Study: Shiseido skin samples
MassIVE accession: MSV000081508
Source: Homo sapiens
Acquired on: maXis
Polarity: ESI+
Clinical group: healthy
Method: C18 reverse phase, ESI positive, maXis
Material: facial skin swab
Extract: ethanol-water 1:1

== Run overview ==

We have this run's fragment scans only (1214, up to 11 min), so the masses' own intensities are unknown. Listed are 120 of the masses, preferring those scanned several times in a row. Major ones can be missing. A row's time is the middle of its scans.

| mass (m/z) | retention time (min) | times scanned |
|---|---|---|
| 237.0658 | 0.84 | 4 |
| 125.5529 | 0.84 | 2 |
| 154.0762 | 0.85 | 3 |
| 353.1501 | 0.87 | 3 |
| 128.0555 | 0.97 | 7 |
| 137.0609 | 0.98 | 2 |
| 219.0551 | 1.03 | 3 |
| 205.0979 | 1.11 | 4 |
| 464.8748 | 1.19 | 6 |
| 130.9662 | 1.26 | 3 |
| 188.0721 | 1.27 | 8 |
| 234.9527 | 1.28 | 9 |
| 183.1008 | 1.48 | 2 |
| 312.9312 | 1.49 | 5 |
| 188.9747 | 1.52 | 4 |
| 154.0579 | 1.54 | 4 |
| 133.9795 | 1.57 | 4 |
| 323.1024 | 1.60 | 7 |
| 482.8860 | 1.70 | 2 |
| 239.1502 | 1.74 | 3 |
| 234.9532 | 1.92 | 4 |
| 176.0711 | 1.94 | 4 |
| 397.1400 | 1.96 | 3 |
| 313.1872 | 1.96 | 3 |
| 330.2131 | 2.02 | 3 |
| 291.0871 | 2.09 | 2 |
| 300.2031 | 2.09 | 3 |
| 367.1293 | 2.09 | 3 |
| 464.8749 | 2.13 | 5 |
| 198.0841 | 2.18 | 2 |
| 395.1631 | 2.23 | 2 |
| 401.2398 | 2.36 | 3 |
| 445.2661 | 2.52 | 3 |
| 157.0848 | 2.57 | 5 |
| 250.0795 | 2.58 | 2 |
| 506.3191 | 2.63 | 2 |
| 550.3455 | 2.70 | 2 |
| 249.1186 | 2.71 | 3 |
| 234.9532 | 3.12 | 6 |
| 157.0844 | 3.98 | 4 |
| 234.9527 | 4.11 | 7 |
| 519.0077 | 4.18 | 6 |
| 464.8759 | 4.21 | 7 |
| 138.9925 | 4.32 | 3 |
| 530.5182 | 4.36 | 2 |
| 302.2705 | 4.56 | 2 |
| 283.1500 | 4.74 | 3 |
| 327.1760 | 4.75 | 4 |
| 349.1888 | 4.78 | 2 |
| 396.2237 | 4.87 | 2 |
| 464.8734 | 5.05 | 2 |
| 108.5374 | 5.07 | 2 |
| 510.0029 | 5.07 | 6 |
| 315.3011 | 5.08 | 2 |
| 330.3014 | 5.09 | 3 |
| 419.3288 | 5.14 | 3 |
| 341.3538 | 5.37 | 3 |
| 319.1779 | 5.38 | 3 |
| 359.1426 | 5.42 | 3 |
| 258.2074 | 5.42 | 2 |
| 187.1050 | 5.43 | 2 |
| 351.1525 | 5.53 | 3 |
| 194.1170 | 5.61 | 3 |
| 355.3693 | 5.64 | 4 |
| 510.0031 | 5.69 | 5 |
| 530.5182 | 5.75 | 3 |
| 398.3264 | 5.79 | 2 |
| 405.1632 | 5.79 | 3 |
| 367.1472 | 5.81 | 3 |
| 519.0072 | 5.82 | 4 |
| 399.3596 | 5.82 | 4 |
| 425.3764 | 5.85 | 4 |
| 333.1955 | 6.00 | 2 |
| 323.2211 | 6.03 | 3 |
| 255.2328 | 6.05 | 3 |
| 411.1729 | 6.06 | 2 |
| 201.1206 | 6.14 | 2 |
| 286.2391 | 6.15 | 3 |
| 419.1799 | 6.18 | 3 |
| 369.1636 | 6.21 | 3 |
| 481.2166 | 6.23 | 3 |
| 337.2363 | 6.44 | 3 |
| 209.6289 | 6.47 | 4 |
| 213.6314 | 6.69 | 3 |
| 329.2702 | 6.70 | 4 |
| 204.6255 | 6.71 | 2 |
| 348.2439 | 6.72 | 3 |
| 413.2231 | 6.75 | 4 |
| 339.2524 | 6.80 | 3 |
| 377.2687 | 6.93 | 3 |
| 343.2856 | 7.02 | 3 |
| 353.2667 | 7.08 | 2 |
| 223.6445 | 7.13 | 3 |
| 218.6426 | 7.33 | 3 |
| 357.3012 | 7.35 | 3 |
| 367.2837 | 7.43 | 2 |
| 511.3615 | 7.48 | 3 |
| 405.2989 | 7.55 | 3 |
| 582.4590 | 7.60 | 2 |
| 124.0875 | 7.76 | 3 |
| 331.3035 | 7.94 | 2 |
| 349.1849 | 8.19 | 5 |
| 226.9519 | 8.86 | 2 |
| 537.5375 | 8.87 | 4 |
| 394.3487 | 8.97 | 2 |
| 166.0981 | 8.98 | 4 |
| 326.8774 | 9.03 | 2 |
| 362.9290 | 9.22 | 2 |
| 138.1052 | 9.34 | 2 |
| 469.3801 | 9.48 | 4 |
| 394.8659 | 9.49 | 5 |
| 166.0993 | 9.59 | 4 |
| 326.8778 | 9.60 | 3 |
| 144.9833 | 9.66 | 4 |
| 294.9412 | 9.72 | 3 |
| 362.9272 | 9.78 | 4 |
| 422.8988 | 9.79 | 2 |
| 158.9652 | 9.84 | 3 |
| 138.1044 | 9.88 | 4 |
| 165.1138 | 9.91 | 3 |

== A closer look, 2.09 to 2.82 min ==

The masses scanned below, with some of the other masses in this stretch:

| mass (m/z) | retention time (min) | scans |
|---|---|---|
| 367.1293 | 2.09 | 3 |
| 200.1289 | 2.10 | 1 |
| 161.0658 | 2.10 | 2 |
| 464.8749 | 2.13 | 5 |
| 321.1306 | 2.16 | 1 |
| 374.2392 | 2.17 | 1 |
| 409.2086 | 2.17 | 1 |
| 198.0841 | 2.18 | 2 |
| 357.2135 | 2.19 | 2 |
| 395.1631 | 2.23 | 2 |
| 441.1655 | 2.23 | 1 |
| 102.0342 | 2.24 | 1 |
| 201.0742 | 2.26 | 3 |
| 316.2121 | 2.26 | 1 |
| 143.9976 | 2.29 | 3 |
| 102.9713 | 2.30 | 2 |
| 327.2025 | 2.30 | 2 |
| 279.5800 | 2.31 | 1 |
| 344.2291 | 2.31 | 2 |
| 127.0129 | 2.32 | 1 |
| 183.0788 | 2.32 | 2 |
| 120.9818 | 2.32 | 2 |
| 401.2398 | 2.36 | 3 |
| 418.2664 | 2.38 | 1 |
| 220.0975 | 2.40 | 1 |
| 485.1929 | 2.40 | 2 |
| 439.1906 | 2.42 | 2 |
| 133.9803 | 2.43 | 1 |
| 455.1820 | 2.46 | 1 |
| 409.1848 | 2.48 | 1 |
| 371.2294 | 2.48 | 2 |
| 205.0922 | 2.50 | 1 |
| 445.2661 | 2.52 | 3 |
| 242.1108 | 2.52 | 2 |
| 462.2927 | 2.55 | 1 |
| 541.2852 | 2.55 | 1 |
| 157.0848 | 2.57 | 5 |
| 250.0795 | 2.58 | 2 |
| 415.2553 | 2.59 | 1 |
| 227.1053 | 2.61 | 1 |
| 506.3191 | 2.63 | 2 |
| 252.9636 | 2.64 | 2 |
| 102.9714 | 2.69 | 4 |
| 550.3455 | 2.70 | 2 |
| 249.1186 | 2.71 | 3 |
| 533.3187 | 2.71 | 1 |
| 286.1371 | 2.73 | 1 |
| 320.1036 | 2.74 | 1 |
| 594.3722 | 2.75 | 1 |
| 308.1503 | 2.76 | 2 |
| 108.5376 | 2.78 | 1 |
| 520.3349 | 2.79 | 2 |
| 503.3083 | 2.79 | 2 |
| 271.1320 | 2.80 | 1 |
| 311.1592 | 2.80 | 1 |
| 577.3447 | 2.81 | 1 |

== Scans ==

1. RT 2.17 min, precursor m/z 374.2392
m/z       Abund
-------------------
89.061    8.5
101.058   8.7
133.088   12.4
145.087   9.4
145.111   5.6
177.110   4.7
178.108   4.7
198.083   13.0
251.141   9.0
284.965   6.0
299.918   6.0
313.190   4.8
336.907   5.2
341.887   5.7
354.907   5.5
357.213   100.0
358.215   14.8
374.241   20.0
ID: Tentative composition C15H36NO9+. This ion alone may not settle the call.
Peak formulas, by exact mass:
- m/z 89.061 C4H9O2+
- m/z 101.058 C5H9O2+
- m/z 145.087 C7H13O3+
- m/z 178.108 C7H16NO4+
- m/z 313.190 C13H29O8+
- m/z 357.213 C15H33O9+
- m/z 374.241 C15H36NO9+ (precursor)

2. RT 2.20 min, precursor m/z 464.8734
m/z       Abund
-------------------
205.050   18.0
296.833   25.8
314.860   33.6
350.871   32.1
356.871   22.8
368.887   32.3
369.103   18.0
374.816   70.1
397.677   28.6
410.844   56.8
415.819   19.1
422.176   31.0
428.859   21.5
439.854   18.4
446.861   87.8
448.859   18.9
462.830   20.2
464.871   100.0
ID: Mass differences fit H2O to 446.861, 3 H2O to 410.844.

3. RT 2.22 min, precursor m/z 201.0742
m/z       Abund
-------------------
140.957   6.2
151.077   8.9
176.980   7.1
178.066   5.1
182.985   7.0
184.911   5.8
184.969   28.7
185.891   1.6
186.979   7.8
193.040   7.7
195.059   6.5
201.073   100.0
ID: Likely inorganic or metal-containing ion. A better scan would help confirm this.

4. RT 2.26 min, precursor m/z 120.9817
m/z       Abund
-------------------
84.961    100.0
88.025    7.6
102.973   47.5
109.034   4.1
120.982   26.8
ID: Likely inorganic or metal-containing ion. A better scan would help confirm this.

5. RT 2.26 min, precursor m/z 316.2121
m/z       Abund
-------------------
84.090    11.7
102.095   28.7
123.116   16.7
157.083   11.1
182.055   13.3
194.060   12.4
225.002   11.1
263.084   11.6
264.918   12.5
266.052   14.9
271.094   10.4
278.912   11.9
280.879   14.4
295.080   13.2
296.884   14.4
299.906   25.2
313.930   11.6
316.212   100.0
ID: Composition C16H30NO5+; not identified further. A better scan would help confirm this. Some main peaks are unassigned, so the spectrum may be mixed.

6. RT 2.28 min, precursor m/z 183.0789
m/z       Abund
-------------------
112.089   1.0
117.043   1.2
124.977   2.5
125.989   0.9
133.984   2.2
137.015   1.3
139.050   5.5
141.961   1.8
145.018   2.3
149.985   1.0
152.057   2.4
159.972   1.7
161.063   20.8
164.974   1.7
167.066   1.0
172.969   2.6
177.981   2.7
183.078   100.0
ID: Likely inorganic or metal-containing ion. A better scan would help confirm this.

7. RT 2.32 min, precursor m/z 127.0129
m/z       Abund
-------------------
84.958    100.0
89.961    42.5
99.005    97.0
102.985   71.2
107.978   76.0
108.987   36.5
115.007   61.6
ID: Likely inorganic or metal-containing ion. A better scan would help confirm this.

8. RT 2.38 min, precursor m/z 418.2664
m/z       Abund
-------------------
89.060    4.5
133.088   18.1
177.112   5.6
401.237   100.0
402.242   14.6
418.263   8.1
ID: Ion C17H40NO10+, likely [M+NH4]+ of C17H36O10; structure open. Class: Glycerolipids.
Peak formulas, by exact mass:
- m/z 89.060 C4H9O2+
- m/z 177.112 C8H17O4+
- m/z 401.237 C17H37O10+
- m/z 418.263 C17H40NO10+ (precursor)
Chance of each structure for C17H36O10 [M+NH4]+:
- 0.06 OCCOCCOCCOCCOCC(O)COCCOCCOCCO (in silico)
- 0.05 OCCOCCOCCOCCOCCOCC(O)COCCOCCO (in silico)
- 0.89 none of these

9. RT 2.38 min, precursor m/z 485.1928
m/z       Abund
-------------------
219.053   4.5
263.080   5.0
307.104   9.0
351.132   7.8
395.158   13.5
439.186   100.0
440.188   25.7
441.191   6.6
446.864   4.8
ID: Mass differences fit CH2O2 to 439.186. Tentative formulas, best first: C25H29N2O8+ 0.47.

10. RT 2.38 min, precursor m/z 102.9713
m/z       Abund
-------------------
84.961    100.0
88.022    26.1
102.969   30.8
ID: Likely inorganic or metal-containing ion. A better scan would help confirm this.

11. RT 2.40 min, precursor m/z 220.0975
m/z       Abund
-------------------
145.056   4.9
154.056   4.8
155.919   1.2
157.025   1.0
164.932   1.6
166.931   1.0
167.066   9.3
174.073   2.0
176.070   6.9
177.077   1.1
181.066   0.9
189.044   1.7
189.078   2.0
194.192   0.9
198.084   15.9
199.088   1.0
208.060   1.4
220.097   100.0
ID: Tentative composition C12H14NO3+. A better scan would help confirm this.

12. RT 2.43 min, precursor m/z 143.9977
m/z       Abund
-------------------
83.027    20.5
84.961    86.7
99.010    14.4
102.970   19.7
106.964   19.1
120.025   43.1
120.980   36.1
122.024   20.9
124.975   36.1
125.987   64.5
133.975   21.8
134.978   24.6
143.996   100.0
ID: Likely inorganic or metal-containing ion.

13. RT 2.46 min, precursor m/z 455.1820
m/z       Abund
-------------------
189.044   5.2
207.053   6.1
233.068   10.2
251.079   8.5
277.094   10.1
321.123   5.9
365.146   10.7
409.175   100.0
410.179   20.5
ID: Likely metal adduct ion.

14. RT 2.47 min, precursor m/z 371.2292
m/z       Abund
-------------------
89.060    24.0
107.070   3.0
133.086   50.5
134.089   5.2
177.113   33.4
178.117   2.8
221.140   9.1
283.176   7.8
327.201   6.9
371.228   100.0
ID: [M+H]+ of C16H34O9, probably Octaethylene glycol, OCCOCCOCCOCCOCCOCCOCCOCCO. Class: Organooxygen compounds.
Peak formulas, by exact mass:
- m/z 89.060 C4H9O2+
- m/z 107.070 C4H11O3+
- m/z 133.086 C6H13O3+
- m/z 177.113 C8H17O4+
- m/z 221.140 C10H21O5+
- m/z 283.176 C12H27O7+
- m/z 327.201 C14H31O8+
- m/z 371.228 C16H35O9+ (precursor)
Chance of each structure for C16H34O9 [M+H]+:
- 0.86 Octaethylene glycol, OCCOCCOCCOCCOCCOCCOCCOCCO
- 0.14 none of these

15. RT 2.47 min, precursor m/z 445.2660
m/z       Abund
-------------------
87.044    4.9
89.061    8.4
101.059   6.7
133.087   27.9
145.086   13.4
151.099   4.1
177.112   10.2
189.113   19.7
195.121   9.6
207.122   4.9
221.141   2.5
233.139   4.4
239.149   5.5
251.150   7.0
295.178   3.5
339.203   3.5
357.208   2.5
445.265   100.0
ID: Tentatively OCCOCCOCCOCCOCCOCCOCCOCCOCCOCO or a related isomer (C19H40O11, [M+H]+).
Peak formulas, by exact mass:
- m/z 87.044 C4H7O2+
- m/z 89.061 C4H9O2+
- m/z 101.059 C5H9O2+
- m/z 133.087 C6H13O3+
- m/z 145.086 C7H13O3+
- m/z 177.112 C8H17O4+
- m/z 189.113 C9H17O4+
- m/z 195.121 C8H19O5+
- m/z 207.122 C9H19O5+
- m/z 221.141 C10H21O5+
- m/z 233.139 C11H21O5+
- m/z 239.149 C10H23O6+
- m/z 251.150 C11H23O6+
- m/z 295.178 C13H27O7+
- m/z 339.203 C15H31O8+
- m/z 357.208 C15H33O9+
- m/z 445.265 C19H41O11+ (precursor)

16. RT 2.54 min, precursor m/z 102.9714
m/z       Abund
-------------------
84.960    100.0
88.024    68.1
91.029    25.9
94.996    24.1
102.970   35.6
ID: Likely inorganic or metal-containing ion. A better scan would help confirm this.

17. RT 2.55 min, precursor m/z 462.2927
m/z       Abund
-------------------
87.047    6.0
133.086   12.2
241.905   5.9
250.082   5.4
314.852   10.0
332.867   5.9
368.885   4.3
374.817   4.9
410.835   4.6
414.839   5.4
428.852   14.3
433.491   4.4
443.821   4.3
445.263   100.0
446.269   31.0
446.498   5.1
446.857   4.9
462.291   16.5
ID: Elutes with scan 15, and together they fit one molecule, C19H40O11, as [M+H]+ there and [M+NH4]+ here. The ion is then C19H44NO11+.
Peak formulas, by exact mass:
- m/z 133.086 C6H13O3+
- m/z 445.263 C19H41O11+
- m/z 462.291 C19H44NO11+ (precursor)

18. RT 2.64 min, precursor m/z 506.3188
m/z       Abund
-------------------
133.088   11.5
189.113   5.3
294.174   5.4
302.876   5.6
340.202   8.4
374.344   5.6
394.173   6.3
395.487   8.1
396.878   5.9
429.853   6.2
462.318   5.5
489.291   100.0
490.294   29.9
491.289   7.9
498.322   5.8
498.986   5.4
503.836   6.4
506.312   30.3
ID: Ion C21H48NO12+, likely [M+NH4]+ of C21H44O12; structure open. Class: Glycerolipids. A better scan would help confirm this.
Peak formulas, by exact mass:
- m/z 189.113 C9H17O4+
- m/z 489.291 C21H45O12+
- m/z 506.312 C21H48NO12+ (precursor)
Chance of each structure for C21H44O12 [M+NH4]+:
- 0.06 OCCOCCOCCOCCOCCOCC(O)COCCOCCOCCOCCO (in silico)
- 0.04 OCCOCCOCCOCCOCCOCCOCC(O)COCCOCCOCCO (in silico)
- 0.90 none of these

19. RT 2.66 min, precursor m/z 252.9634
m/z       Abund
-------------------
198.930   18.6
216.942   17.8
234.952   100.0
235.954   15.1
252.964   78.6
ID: Likely inorganic or metal-containing ion.

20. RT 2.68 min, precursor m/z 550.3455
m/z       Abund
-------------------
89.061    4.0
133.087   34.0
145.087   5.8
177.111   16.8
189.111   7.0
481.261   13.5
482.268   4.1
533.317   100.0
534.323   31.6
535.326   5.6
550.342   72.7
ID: Ion C23H52NO13+, likely [M+NH4]+ of C23H48O13; structure open. Class: Glycerolipids.
Peak formulas, by exact mass:
- m/z 89.061 C4H9O2+
- m/z 133.087 C6H13O3+
- m/z 145.087 C7H13O3+
- m/z 177.111 C8H17O4+
- m/z 189.111 C9H17O4+
- m/z 533.317 C23H49O13+
- m/z 550.342 C23H52NO13+ (precursor)
Chance of each structure for C23H48O13 [M+NH4]+:
- 0.09 OCCOCCOCCOCCOCCOCC(O)COCCOCCOCCOCCOCCO (in silico)
- 0.04 OCCOCCOCCOCCOCCOCCOCC(O)COCCOCCOCCOCCO (in silico)
- 0.87 none of these

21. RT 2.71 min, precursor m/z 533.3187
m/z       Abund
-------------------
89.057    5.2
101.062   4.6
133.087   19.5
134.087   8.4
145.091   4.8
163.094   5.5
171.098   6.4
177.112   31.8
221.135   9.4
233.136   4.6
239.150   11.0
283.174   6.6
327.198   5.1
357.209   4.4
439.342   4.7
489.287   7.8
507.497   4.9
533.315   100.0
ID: Appears at about the same time as scan 20, and together they fit one molecule, C23H48O13, as [M+NH4]+ there and [M+H]+ here. That would make the ion C23H49O13+.
Peak formulas, by exact mass:
- m/z 133.087 C6H13O3+
- m/z 177.112 C8H17O4+
- m/z 221.135 C17H17+
- m/z 233.136 C11H21O5+
- m/z 239.150 C10H23O6+
- m/z 283.174 C12H27O7+
- m/z 327.198 C14H31O8+
- m/z 357.209 C15H33O9+
- m/z 489.287 C21H45O12+
- m/z 533.315 C23H49O13+ (precursor)

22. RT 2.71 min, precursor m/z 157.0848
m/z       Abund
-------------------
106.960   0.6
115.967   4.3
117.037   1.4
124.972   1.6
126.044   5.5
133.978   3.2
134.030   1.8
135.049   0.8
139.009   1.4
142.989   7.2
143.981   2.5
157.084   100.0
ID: Tentative composition C6H14NaO3+. A better scan would help confirm this.

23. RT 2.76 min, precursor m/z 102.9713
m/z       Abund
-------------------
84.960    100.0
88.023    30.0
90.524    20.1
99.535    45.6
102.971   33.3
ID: Likely inorganic or metal-containing ion. A better scan would help confirm this.

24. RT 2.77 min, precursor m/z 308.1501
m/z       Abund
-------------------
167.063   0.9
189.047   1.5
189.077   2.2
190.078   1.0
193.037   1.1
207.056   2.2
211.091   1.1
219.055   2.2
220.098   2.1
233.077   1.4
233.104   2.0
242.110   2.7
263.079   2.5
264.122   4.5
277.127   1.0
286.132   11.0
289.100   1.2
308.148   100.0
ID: Tentative composition C16H22NO5+. This ion alone may not settle the call.

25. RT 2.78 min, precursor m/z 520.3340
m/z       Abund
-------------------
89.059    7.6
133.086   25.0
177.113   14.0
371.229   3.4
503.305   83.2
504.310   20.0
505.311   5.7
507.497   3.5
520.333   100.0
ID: [M+NH4]+ of C22H46O12, probably undecaethylene glycol, OCCOCCOCCOCCOCCOCCOCCOCCOCCOCCOCCO. Class: Organooxygen compounds.
Peak formulas, by exact mass:
- m/z 89.059 C4H9O2+
- m/z 133.086 C6H13O3+
- m/z 177.113 C8H17O4+
- m/z 371.229 C16H35O9+
- m/z 503.305 C22H47O12+
- m/z 520.333 C22H50NO12+ (precursor)
Chance of each structure for C22H46O12 [M+NH4]+:
- 0.85 undecaethylene glycol, OCCOCCOCCOCCOCCOCCOCCOCCOCCOCCOCCO
- 0.15 none of these

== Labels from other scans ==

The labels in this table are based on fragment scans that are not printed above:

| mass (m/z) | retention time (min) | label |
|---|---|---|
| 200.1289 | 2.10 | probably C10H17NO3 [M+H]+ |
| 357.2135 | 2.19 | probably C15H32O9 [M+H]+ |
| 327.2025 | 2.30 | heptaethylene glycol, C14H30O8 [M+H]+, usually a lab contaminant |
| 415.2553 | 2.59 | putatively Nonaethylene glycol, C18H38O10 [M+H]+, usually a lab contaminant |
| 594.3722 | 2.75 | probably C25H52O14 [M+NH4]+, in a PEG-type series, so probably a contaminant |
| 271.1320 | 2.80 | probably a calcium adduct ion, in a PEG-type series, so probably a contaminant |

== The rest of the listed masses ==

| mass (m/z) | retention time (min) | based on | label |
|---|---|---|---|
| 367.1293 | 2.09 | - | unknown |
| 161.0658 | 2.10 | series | probably an ethoxylated polymer, one of a series with steps of C2H4O |
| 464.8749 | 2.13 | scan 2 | unknown |
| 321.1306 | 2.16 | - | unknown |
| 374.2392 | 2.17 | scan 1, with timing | probably [M+NH4]+ of the molecule that gives 357.2135 (C15H32O9) |
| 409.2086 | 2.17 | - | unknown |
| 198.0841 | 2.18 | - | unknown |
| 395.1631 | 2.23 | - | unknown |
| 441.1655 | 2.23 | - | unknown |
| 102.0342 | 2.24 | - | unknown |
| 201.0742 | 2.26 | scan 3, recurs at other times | probably an inorganic or metal-containing ion (perhaps background, or a peak's tail) |
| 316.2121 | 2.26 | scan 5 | probably C16H30NO5+ (the spectrum may be mixed) |
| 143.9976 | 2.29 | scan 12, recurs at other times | probably an inorganic or metal-containing ion (perhaps background, or a peak's tail) |
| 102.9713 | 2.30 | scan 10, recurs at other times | probably an inorganic or metal-containing ion (perhaps background, or a peak's tail) |
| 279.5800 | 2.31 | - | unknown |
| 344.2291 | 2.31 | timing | probably [M+NH4]+ of the molecule that gives 327.2025 (heptaethylene glycol), usually a lab contaminant |
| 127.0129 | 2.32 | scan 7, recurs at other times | probably an inorganic or metal-containing ion (perhaps background, or a peak's tail) |
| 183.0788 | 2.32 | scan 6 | probably an inorganic or metal-containing ion, in a PEG-type series, so probably a contaminant |
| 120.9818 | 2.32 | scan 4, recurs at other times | probably an inorganic or metal-containing ion (perhaps background, or a peak's tail) |
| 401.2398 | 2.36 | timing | probably [M+H]+ of the molecule that gives 418.2664 (C17H36O10), in a PEG-type series, so probably a contaminant |
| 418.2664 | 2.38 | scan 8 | probably C17H36O10 [M+NH4]+, in a PEG-type series, so probably a contaminant |
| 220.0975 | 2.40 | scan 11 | tentatively C12H14NO3+ |
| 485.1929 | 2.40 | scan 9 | unknown |
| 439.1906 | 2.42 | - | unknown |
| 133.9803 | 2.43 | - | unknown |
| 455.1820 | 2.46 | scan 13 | probably a metal adduct ion |
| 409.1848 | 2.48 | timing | probably [M+K]+ of the molecule that gives 371.2294 (likely Octaethylene glycol), usually a lab contaminant |
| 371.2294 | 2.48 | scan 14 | likely Octaethylene glycol, C16H34O9 [M+H]+, usually a lab contaminant |
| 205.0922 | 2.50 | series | probably an ethoxylated polymer, one of a series with steps of C2H4O |
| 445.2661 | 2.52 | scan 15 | tentatively OCCOCCOCCOCCOCCOCCOCCOCCOCCOCO or an isomer, C19H40O11 [M+H]+, usually a lab contaminant |
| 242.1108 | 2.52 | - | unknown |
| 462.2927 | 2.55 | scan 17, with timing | probably [M+NH4]+ of the molecule that gives 445.2661 (tentatively OCCOCCOCCOCCOCCOCCOCCOCCOCCOCO or an isomer), usually a lab contaminant |
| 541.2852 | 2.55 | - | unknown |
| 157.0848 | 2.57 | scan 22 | tentatively C6H14NaO3+ |
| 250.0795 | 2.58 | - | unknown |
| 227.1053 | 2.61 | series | probably an ethoxylated polymer, one of a series with steps of C2H4O |
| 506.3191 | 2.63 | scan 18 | probably C21H44O12 [M+NH4]+, in a PEG-type series, so probably a contaminant |
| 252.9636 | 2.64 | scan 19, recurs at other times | probably an inorganic or metal-containing ion (perhaps background, or a peak's tail) |
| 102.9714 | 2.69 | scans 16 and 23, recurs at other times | probably an inorganic or metal-containing ion (perhaps background, or a peak's tail) |
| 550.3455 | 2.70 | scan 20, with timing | probably [M+NH4]+ of the molecule that gives 533.3187 (C23H48O13) |
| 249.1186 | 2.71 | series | probably an ethoxylated polymer, one of a series with steps of C2H4O |
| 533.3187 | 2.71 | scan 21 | probably C23H48O13 [M+H]+ |
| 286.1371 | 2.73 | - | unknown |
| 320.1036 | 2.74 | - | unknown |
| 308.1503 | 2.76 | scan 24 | tentatively C16H22NO5+ |
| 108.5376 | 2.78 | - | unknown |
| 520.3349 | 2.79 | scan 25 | likely undecaethylene glycol, C22H46O12 [M+NH4]+, usually a lab contaminant |
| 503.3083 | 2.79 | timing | probably [M+H]+ of the molecule that gives 520.3349 (likely undecaethylene glycol), usually a lab contaminant |
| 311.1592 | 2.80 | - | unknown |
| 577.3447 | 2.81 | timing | probably [M+H]+ of the molecule that gives 594.3722 (C25H52O14), in a PEG-type series, so probably a contaminant |

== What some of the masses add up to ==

- At 2.19 min, 2 masses probably come from one molecule, C15H32O9: 357.2135 [M+H]+ and 374.2392 [M+NH4]+.
- At 2.30 min, 2 masses probably come from one molecule, heptaethylene glycol (C14H30O8), usually a lab contaminant: 327.2025 [M+H]+ and 344.2291 [M+NH4]+.
- At 2.38 min, 2 masses probably come from one molecule, C17H36O10, in a PEG-type series, so probably a contaminant: 418.2664 [M+NH4]+ and 401.2398 [M+H]+.
- At 2.48 min, 2 masses probably come from one molecule, likely Octaethylene glycol (C16H34O9), usually a lab contaminant: 371.2294 [M+H]+ and 409.1848 [M+K]+.
- At 2.52 min, 2 masses probably come from one molecule, tentatively OCCOCCOCCOCCOCCOCCOCCOCCOCCOCO or an isomer (C19H40O11), usually a lab contaminant: 445.2661 [M+H]+ and 462.2927 [M+NH4]+.
- At 2.71 min, 2 masses probably come from one molecule, C23H48O13: 533.3187 [M+H]+ and 550.3455 [M+NH4]+.
- At 2.75 min, 2 masses probably come from one molecule, C25H52O14, in a PEG-type series, so probably a contaminant: 594.3722 [M+NH4]+ and 577.3447 [M+H]+.
- At 2.79 min, 2 masses probably come from one molecule, likely undecaethylene glycol (C22H46O12), usually a lab contaminant: 520.3349 [M+NH4]+ and 503.3083 [M+H]+.